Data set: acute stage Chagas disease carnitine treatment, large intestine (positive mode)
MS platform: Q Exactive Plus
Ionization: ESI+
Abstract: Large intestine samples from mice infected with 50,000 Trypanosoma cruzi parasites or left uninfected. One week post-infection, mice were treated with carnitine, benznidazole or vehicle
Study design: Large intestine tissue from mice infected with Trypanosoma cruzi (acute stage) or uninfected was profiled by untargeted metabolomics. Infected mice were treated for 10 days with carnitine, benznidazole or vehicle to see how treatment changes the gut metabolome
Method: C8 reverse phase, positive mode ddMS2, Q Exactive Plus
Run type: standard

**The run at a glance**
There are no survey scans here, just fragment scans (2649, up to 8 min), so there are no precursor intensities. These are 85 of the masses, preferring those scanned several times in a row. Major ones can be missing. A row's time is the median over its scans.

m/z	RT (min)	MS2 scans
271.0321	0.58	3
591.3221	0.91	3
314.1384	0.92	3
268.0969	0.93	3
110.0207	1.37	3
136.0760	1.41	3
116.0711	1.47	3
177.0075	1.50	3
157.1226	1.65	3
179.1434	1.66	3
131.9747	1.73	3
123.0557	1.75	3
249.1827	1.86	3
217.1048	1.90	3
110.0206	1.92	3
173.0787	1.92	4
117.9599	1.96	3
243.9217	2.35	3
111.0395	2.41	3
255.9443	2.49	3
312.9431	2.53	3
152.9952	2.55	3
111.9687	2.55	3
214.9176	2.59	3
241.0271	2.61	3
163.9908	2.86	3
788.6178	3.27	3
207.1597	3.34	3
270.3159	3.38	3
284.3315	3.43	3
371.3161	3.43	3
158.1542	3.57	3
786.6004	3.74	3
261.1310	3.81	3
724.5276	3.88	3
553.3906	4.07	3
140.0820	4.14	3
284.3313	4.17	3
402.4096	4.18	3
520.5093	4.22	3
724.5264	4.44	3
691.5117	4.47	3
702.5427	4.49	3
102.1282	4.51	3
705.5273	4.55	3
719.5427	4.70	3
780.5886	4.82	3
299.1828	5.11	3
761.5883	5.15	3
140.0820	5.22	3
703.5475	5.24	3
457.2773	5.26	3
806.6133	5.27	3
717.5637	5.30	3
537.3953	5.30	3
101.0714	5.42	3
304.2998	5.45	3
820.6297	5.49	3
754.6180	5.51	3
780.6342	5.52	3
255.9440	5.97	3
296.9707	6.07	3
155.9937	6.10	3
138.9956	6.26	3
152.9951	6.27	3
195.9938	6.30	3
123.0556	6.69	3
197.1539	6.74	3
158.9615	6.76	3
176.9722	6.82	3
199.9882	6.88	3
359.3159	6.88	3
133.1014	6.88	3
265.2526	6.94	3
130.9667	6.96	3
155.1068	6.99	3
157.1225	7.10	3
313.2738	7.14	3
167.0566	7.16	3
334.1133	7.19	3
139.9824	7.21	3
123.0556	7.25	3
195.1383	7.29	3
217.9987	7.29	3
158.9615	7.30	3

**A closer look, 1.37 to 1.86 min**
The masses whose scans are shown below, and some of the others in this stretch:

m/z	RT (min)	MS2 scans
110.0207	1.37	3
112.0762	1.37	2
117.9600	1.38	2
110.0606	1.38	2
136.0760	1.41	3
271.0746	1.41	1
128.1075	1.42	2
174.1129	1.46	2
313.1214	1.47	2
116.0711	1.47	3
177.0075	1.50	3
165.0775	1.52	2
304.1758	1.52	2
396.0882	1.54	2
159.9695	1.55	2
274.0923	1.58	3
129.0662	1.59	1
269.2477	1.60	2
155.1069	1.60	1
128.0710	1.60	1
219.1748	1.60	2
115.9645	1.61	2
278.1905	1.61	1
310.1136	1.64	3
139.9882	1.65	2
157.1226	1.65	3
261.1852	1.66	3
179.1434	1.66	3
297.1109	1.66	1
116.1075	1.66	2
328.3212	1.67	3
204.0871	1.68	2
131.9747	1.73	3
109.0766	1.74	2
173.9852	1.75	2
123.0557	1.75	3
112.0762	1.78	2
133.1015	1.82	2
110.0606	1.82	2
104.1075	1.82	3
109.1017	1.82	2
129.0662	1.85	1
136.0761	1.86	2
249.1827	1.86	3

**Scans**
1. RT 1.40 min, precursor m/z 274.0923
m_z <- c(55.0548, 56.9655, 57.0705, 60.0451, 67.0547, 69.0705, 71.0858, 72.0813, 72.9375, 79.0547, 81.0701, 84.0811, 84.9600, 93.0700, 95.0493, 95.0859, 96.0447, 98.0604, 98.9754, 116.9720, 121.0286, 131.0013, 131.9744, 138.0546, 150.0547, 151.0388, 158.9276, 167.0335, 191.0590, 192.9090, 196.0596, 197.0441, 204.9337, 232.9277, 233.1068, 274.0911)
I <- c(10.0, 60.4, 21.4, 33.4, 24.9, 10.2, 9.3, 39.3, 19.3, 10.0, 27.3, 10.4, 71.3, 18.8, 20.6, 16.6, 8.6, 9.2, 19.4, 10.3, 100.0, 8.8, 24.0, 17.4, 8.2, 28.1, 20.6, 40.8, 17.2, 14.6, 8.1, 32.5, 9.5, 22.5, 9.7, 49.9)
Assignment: The ion is C11H16NO7+. Possibly formed in the source.
Fragment ions:
  274.0911 C11H16NO7+ (precursor)
  197.0441 C9H9O5+ loss of C2H7NO2
  191.0590 C10H9NO3+•
  167.0335 C8H7O4+
  151.0388 C8H7O3+
  150.0547 C8H8NO2+
  138.0546 C7H8NO2+
  121.0286 C7H5O2+
  98.0604 C5H8NO+
  96.0447 C5H6NO+
  95.0859 C7H11+
  95.0493 C6H7O+
  93.0700 C7H9+
  84.0811 C5H10N+
  81.0701 C6H9+
  79.0547 C6H7+
  72.0813 C4H10N+
  71.0858 C5H11+
  69.0705 C5H9+
  67.0547 C5H7+
  60.0451 C2H6NO+
  57.0705 C4H9+
  55.0548 C4H7+

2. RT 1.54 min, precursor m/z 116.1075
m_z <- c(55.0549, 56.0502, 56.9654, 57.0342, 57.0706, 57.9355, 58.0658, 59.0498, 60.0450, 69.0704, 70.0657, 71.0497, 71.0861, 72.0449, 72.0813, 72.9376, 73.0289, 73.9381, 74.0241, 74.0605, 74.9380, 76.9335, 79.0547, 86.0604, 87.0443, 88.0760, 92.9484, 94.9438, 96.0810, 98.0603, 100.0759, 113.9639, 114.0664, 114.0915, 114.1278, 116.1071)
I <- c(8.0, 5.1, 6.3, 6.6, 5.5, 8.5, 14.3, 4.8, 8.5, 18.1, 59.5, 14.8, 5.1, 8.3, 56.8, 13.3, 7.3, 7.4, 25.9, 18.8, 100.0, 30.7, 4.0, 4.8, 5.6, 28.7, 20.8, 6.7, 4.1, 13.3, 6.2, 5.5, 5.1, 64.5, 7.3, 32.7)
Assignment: The ion is C6H14NO+.

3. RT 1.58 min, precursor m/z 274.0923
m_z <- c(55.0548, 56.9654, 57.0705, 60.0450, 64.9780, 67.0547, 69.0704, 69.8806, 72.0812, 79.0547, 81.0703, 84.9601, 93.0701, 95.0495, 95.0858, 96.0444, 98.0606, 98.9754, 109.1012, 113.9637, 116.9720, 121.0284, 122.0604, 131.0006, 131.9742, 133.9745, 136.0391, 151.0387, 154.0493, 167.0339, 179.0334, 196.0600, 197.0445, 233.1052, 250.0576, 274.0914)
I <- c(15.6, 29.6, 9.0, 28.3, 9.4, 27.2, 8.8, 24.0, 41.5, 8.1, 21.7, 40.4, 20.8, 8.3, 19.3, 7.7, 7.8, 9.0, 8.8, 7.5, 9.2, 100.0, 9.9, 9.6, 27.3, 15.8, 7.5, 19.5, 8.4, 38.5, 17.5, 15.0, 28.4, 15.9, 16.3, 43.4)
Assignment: Tentatively 5-N-Acetyl-2-deoxy-2,3-didehydro-neuraminic acid, CC(=O)NC1C(O)C=C(C(=O)O)OC1C(O)C(O)CO or a related isomer (C11H17NO8, [M+H-H2O]+).
Possible structures for C11H17NO8 [M+H-H2O]+ (probability):
  5-N-Acetyl-2-deoxy-2,3-didehydro-neuraminic acid, CC(=O)NC1C(O)C=C(C(=O)O)OC1C(O)C(O)CO 0.28
  CC(=O)NC1C2CC(O)(OC1C(O)C(O)CO)C(=O)O2 0.06
  not listed 0.66
Fragment ions:
  274.0914 C11H16NO7+ (precursor)
  197.0445 C9H9O5+ loss of C2H7NO2
  196.0600 C9H10NO4+ loss of C2H6O3
  179.0334 C9H7O4+
  167.0339 C8H7O4+
  154.0493 C7H8NO3+
  151.0387 C8H7O3+
  136.0391 C7H6NO2+
  122.0604 C7H8NO+
  121.0284 C7H5O2+
  109.1012 C8H13+
  98.0606 C5H8NO+
  96.0444 C5H6NO+
  95.0858 C7H11+
  95.0495 C6H7O+
  93.0701 C7H9+
  81.0703 C6H9+
  79.0547 C6H7+
  72.0812 C4H10N+
  69.0704 C5H9+
  67.0547 C5H7+
  60.0450 C2H6NO+
  57.0705 C4H9+
  55.0548 C4H7+

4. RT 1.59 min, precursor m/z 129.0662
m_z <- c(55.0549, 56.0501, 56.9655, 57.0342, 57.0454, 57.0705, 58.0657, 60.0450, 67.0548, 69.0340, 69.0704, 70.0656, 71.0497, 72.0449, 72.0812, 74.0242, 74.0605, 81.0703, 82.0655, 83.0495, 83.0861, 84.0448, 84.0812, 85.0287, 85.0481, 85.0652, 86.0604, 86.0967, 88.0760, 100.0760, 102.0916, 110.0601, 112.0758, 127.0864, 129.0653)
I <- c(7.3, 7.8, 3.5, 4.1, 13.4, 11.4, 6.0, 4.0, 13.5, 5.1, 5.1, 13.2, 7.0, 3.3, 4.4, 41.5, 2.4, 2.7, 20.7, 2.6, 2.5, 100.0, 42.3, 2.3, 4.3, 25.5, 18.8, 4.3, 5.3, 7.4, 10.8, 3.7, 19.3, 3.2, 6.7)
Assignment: The ion is C5H9N2O2+.
Possible structures for C5H10N2O3 [M+H-H2O]+ (probability):
  Glutamine, NC(=O)CCC(N)C(=O)O 0.18
  CC(=O)NCC(N)C(=O)O 0.03
  not listed 0.79
Fragment ions:
  129.0653 C5H9N2O2+ (precursor)
  86.0604 C4H8NO+ loss of HNCO
  84.0448 C4H6NO+ loss of CH3NO
  74.0242 C2H4NO2+ loss of C3H5N
  71.0497 C4H7O+ loss of CH2N2O
  70.0656 C4H8N+ loss of CHNO2
  69.0340 C4H5O+ loss of CH4N2O
  60.0450 C2H6NO+ loss of C3H3NO
  58.0657 C3H8N+ loss of C2HNO2
  57.0705 C4H9+ loss of CN2O2
  57.0454 C2H5N2+ loss of C3H4O2
  57.0342 C3H5O+ loss of C2H4N2O
  56.0501 C3H6N+ loss of C2H3NO2
  55.0549 C4H7+ loss of CH2N2O2

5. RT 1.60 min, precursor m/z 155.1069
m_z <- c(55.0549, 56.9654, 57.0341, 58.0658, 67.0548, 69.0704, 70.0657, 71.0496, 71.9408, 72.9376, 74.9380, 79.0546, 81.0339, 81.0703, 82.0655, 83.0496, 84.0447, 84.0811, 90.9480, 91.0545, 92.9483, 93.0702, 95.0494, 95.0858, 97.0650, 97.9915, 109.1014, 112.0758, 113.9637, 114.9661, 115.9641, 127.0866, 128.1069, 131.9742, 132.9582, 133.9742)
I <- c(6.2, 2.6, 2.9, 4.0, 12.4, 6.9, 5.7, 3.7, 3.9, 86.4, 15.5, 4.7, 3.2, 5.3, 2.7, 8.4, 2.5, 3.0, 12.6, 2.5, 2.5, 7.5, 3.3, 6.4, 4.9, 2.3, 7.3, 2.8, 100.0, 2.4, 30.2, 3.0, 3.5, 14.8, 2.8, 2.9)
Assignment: Ion C9H15O2+, likely [M+H]+ of C9H14O2; structure open. Much of the strong signal is not assigned to this ion.

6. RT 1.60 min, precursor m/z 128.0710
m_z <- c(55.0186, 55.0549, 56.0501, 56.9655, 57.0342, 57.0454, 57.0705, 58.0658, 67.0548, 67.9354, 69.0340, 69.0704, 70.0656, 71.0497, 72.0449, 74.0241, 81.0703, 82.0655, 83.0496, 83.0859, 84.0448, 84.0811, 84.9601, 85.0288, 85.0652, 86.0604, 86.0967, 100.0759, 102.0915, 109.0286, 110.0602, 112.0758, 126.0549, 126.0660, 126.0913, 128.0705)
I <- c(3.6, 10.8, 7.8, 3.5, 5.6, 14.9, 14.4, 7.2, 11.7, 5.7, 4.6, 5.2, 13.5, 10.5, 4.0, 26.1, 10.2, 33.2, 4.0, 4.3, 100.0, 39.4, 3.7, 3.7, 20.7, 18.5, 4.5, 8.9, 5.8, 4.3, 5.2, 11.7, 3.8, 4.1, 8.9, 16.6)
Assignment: The ion is C6H10NO2+.
Fragment ions:
  128.0705 C6H10NO2+ (precursor)
  110.0602 C6H8NO+ loss of H2O
  100.0759 C5H10NO+ loss of CO
  86.0604 C4H8NO+ loss of C2H2O
  85.0652 C5H9O+ loss of HNCO
  84.0811 C5H10N+ loss of CO2
  84.0448 C4H6NO+ loss of C2H4O
  83.0496 C5H7O+ loss of CH3NO
  82.0655 C5H8N+ loss of CH2O2
  74.0241 C2H4NO2+ loss of C4H6
  72.0449 C3H6NO+ loss of C3H4O
  71.0497 C4H7O+ loss of C2H3NO
  70.0656 C4H8N+ loss of C2H2O2
  69.0704 C5H9+ loss of CHNO2
  69.0340 C4H5O+ loss of C2H5NO
  67.0548 C5H7+ loss of CH3NO2
  58.0658 C3H8N+ loss of C3H2O2
  57.0705 C4H9+ loss of C2HNO2
  57.0342 C3H5O+ loss of C3H5NO
  56.0501 C3H6N+ loss of C3H4O2
  55.0549 C4H7+ loss of C2H3NO2

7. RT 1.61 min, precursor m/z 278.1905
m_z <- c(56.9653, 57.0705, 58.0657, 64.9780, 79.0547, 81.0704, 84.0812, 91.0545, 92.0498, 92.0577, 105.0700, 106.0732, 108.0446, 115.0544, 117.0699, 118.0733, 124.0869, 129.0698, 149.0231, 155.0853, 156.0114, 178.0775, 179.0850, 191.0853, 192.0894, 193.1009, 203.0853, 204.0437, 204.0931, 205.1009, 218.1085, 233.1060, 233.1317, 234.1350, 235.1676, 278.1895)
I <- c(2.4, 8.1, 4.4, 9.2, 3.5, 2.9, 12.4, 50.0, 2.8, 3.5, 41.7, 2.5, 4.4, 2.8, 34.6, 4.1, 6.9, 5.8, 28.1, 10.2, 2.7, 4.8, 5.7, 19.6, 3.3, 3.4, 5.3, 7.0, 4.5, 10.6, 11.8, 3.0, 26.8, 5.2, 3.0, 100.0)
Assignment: The ion is C20H24N+. Likely class: Dibenzocycloheptenes.
Fragment ions:
  278.1895 C20H24N+ (precursor)
  218.1085 C17H14+•
  205.1009 C16H13+ loss of C4H11N
  193.1009 C15H13+ loss of C5H11N
  191.0853 C15H11+ loss of C5H13N
  179.0850 C14H11+ loss of C6H13N
  155.0853 C12H11+
  129.0698 C10H9+
  117.0699 C9H9+
  115.0544 C9H7+
  105.0700 C8H9+
  92.0498 C6H6N+
  91.0545 C7H7+
  84.0812 C5H10N+
  81.0704 C6H9+
  79.0547 C6H7+
  58.0657 C3H8N+
  57.0705 C4H9+

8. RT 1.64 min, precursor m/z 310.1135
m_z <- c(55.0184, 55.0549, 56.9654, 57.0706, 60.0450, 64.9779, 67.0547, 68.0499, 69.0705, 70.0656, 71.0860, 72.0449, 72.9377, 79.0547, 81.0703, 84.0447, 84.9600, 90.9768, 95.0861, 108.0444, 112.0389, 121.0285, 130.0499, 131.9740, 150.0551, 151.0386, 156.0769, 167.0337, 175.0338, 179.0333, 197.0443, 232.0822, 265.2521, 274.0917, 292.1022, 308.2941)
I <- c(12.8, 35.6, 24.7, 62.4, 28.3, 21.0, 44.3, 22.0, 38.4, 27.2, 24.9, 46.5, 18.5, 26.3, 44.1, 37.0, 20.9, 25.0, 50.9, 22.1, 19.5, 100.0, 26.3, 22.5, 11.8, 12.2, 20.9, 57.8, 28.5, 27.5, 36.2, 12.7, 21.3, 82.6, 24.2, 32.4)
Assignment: Ion C11H20NO9+, likely [M+H]+ of C11H19NO9; structure open.
Fragment ions:
  292.1022 C11H18NO8+ loss of H2O
  274.0917 C11H16NO7+ loss of 2 H2O
  232.0822 C9H14NO6+ loss of C2H6O3
  197.0443 C9H9O5+
  179.0333 C9H7O4+
  167.0337 C8H7O4+
  151.0386 C8H7O3+
  150.0551 C8H8NO2+
  130.0499 C5H8NO3+
  121.0285 C7H5O2+
  112.0389 C5H6NO2+
  108.0444 C6H6NO+
  95.0861 C7H11+
  84.0447 C4H6NO+
  81.0703 C6H9+
  79.0547 C6H7+
  72.0449 C3H6NO+
  71.0860 C5H11+
  70.0656 C4H8N+
  69.0705 C5H9+
  68.0499 C4H6N+
  67.0547 C5H7+
  60.0450 C2H6NO+
  57.0706 C4H9+
  55.0549 C4H7+
  55.0184 C3H3O+

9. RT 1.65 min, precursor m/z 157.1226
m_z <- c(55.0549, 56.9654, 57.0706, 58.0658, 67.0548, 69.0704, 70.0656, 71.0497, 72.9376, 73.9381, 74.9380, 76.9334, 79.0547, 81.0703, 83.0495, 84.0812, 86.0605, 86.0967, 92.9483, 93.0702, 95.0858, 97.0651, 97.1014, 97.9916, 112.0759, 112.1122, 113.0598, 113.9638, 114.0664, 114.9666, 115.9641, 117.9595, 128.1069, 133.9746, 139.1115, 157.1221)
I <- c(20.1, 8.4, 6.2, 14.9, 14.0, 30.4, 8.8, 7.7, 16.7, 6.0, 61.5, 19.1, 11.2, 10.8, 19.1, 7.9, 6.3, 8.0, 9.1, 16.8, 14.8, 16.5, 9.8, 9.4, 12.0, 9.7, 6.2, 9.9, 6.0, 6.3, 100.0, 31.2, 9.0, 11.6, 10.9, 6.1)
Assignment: The ion is C9H17O2+. Much of the strong signal is not assigned to this ion.

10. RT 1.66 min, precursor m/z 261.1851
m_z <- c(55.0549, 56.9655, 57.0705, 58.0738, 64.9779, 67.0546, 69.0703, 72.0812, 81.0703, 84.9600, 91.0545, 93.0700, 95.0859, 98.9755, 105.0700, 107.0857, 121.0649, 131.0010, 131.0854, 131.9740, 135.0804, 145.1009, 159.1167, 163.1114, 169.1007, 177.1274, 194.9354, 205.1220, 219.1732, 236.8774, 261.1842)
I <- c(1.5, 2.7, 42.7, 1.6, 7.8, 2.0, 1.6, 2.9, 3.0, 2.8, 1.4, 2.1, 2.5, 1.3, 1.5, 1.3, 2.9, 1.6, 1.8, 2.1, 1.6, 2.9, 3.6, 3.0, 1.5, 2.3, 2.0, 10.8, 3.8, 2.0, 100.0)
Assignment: Ion C17H25O2+, likely [M+H]+ of C17H24O2; structure open.
Fragment ions:
  261.1842 C17H25O2+ (precursor)
  205.1220 C13H17O2+ loss of C4H8
  177.1274 C12H17O+ loss of C5H8O
  163.1114 C11H15O+ loss of C6H10O
  159.1167 C12H15+
  145.1009 C11H13+
  131.0854 C10H11+
  121.0649 C8H9O+
  95.0859 C7H11+
  93.0700 C7H9+
  81.0703 C6H9+
  67.0546 C5H7+
  57.0705 C4H9+

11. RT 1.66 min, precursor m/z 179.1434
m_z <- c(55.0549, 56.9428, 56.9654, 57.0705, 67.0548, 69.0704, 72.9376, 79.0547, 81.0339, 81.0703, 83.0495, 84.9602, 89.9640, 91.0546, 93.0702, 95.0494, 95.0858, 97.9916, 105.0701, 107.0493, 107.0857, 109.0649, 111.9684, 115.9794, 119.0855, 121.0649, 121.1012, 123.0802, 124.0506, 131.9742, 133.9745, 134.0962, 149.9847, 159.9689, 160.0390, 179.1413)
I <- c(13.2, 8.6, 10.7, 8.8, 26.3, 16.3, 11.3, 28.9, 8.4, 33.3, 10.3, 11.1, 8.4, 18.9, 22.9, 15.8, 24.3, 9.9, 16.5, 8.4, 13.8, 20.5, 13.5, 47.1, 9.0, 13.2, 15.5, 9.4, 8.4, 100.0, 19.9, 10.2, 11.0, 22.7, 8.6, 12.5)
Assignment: Ion C12H19O+, likely [M+H]+ of C12H18O; structure open.
Fragment ions:
  179.1413 C12H19O+ (precursor)
  123.0802 C8H11O+ loss of C4H8
  121.1012 C9H13+ loss of C3H6O
  121.0649 C8H9O+ loss of C4H10
  119.0855 C9H11+ loss of C3H8O
  109.0649 C7H9O+ loss of C5H10
  107.0857 C8H11+ loss of C4H8O
  107.0493 C7H7O+ loss of C5H12
  105.0701 C8H9+ loss of C4H10O
  95.0858 C7H11+ loss of C5H8O
  95.0494 C6H7O+ loss of C6H12
  93.0702 C7H9+ loss of C5H10O
  91.0546 C7H7+ loss of C5H12O
  83.0495 C5H7O+ loss of C7H12
  81.0703 C6H9+ loss of C6H10O
  81.0339 C5H5O+ loss of C7H14
  79.0547 C6H7+
  69.0704 C5H9+
  67.0548 C5H7+
  57.0705 C4H9+
  55.0549 C4H7+

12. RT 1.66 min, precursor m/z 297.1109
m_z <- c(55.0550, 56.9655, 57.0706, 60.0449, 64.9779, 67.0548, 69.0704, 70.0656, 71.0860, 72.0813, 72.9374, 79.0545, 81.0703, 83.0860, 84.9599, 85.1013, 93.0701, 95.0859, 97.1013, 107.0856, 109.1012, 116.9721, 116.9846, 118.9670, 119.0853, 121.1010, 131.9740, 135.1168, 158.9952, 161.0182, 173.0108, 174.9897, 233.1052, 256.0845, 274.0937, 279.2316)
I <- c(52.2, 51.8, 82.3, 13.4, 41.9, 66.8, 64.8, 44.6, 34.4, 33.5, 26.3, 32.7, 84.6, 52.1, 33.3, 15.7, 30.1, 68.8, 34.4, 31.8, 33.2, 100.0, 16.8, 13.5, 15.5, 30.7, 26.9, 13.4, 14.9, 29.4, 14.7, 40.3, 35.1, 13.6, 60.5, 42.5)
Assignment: Low-mass fragments fit 135.1168 C10H15+, 121.1010 C9H13+, 119.0853 C9H11+, 109.1012 C8H13+, 107.0856 C8H11+, 97.1013 C7H13+, 95.0859 C7H11+, 93.0701 C7H9+, 85.1013 C6H13+, 83.0860 C6H11+, 81.0703 C6H9+, 79.0545 C6H7+, 72.0813 C4H10N+, 71.0860 C5H11+, 70.0656 C4H8N+, 69.0704 C5H9+, 67.0548 C5H7+, 60.0449 C2H6NO+, 57.0706 C4H9+, 55.0550 C4H7+. Commonly read as 70.0656 (proline immonium), though other structures fit. Tentative formulas, best first: C13H18ClN4O2+, score 0.14.

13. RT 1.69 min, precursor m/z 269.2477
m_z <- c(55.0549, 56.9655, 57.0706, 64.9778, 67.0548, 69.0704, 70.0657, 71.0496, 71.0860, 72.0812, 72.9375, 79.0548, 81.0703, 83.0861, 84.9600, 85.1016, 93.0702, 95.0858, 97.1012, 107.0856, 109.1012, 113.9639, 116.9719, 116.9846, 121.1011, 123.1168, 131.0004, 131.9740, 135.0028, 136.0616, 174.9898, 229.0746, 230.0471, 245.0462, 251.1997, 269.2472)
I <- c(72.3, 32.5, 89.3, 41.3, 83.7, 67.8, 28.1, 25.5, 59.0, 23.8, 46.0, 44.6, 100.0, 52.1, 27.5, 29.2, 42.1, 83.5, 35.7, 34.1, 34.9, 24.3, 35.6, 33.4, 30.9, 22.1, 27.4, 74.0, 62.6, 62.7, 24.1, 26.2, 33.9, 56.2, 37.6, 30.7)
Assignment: Low-mass fragments fit 123.1168 C9H15+, 109.1012 C8H13+, 97.1012 C7H13+, 95.0858 C7H11+, 85.1016 C6H13+, 83.0861 C6H11+, 81.0703 C6H9+, 71.0860 C5H11+, 71.0496 C4H7O+, 69.0704 C5H9+, 67.0548 C5H7+, 57.0706 C4H9+, 55.0549 C4H7+.

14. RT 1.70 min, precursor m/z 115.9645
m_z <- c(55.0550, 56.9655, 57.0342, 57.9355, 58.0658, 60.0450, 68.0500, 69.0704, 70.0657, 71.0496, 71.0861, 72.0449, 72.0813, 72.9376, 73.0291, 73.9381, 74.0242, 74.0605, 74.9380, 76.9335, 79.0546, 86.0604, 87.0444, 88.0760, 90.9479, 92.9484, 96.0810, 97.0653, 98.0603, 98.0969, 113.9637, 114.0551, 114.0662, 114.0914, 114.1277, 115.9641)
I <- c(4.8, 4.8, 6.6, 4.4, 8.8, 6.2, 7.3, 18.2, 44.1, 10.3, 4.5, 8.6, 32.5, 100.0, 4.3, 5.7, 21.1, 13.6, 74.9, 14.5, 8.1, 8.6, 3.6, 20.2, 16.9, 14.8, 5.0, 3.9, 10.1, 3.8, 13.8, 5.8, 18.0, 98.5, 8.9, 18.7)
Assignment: No annotation.

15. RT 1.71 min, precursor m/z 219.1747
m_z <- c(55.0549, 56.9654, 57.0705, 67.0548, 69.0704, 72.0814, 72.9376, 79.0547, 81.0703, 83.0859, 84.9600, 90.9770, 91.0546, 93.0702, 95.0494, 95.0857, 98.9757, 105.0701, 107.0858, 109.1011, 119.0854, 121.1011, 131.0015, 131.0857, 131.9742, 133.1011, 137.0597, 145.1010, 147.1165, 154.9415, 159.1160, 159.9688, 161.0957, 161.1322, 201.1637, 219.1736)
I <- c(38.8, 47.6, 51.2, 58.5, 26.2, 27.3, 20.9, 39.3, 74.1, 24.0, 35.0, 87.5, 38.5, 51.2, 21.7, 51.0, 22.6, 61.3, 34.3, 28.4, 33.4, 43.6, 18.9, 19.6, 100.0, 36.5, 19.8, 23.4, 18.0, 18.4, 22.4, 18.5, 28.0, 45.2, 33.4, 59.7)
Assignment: Ion C15H23O+, likely [M+H]+ of C15H22O; structure open.
Fragment ions:
  219.1736 C15H23O+ (precursor)
  201.1637 C15H21+ loss of H2O
  161.1322 C12H17+ loss of C3H6O
  161.0957 C11H13O+ loss of C4H10
  147.1165 C11H15+ loss of C4H8O
  145.1010 C11H13+ loss of C4H10O
  133.1011 C10H13+ loss of C5H10O
  131.0857 C10H11+ loss of C5H12O
  121.1011 C9H13+ loss of C6H10O
  119.0854 C9H11+
  109.1011 C8H13+
  107.0858 C8H11+
  105.0701 C8H9+
  95.0857 C7H11+
  95.0494 C6H7O+
  93.0702 C7H9+
  91.0546 C7H7+
  83.0859 C6H11+
  81.0703 C6H9+
  79.0547 C6H7+
  69.0704 C5H9+
  67.0548 C5H7+
  57.0705 C4H9+
  55.0549 C4H7+

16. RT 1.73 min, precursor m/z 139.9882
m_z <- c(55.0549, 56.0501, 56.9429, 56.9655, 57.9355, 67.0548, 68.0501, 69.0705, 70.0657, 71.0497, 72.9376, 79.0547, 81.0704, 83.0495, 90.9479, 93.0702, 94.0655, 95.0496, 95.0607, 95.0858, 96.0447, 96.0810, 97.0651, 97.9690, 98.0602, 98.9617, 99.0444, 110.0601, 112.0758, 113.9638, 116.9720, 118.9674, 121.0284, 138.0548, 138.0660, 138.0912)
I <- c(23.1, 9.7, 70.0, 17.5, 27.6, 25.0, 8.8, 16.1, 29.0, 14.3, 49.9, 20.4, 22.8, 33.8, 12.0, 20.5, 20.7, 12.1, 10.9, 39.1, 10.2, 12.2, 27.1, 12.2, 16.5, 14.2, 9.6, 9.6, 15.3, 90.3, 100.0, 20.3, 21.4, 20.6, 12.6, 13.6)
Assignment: Reads as inorganic or metal-containing ion. A better scan would help confirm this.

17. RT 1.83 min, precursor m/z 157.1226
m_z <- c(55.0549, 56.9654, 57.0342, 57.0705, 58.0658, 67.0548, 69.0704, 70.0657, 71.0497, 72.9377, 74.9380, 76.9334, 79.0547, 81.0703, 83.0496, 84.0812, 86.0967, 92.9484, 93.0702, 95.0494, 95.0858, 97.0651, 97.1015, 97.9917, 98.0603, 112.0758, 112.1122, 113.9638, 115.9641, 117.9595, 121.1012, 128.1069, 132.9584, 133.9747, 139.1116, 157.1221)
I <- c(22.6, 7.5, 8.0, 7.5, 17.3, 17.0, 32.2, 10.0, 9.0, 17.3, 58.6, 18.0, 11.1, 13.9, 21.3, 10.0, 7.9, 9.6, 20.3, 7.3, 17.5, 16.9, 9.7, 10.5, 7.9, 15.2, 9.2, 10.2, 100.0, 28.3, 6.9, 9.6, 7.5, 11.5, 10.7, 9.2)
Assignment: Precursor loses H2O to 139.1116. Low-mass fragments fit 112.1122 C7H14N+, 112.0758 C6H10NO+, 98.0603 C5H8NO+, 97.1015 C7H13+, 97.0651 C6H9O+, 95.0858 C7H11+, 86.0967 C5H12N+, 84.0812 C5H10N+, 83.0496 C5H7O+, 81.0703 C6H9+, 71.0497 C4H7O+, 69.0704 C5H9+, 67.0548 C5H7+, 57.0705 C4H9+, 57.0342 C3H5O+, 55.0549 C4H7+.

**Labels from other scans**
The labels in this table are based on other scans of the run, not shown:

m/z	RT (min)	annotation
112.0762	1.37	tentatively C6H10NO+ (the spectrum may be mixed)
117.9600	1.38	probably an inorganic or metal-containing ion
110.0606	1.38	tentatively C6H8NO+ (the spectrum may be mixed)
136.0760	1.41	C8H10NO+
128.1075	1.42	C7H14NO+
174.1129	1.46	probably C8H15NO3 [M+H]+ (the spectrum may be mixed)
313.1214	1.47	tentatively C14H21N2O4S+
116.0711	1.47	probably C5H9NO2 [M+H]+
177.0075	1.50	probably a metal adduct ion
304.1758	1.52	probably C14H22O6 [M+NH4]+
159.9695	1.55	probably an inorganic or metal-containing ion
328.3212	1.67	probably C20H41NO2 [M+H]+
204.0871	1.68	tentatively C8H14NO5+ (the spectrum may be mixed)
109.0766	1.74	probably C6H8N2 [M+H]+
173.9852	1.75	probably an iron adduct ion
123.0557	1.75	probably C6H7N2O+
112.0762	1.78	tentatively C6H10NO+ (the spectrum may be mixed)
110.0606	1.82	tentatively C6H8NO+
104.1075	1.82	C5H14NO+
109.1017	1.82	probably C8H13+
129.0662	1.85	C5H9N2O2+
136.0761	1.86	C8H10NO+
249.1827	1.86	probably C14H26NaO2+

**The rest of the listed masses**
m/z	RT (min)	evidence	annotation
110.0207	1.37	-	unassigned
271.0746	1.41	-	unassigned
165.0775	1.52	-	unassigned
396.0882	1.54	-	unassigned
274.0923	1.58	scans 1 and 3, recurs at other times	tentatively 5-N-Acetyl-2-deoxy-2,3-didehydro-neuraminic acid or an isomer, C11H17NO8 [M+H-H2O]+ (perhaps background, or a peak's tail)
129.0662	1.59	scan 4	C5H9N2O2+
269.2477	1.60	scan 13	unassigned
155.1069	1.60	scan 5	probably C9H14O2 [M+H]+ (the spectrum may be mixed)
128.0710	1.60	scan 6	C6H10NO2+
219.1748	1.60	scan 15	probably C15H22O [M+H]+
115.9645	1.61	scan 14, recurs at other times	unassigned (perhaps background, or a peak's tail)
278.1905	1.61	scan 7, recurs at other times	C20H24N+ (perhaps background, or a peak's tail)
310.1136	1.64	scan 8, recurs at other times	probably C11H19NO9 [M+H]+ (perhaps background, or a peak's tail)
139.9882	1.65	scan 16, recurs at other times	probably an inorganic or metal-containing ion (perhaps background, or a peak's tail)
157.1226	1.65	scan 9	probably C9H17O2+ (the spectrum may be mixed)
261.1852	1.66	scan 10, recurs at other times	probably C17H24O2 [M+H]+ (perhaps background, or a peak's tail)
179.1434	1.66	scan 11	probably C12H18O [M+H]+
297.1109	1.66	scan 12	unassigned
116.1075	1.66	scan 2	probably C6H14NO+
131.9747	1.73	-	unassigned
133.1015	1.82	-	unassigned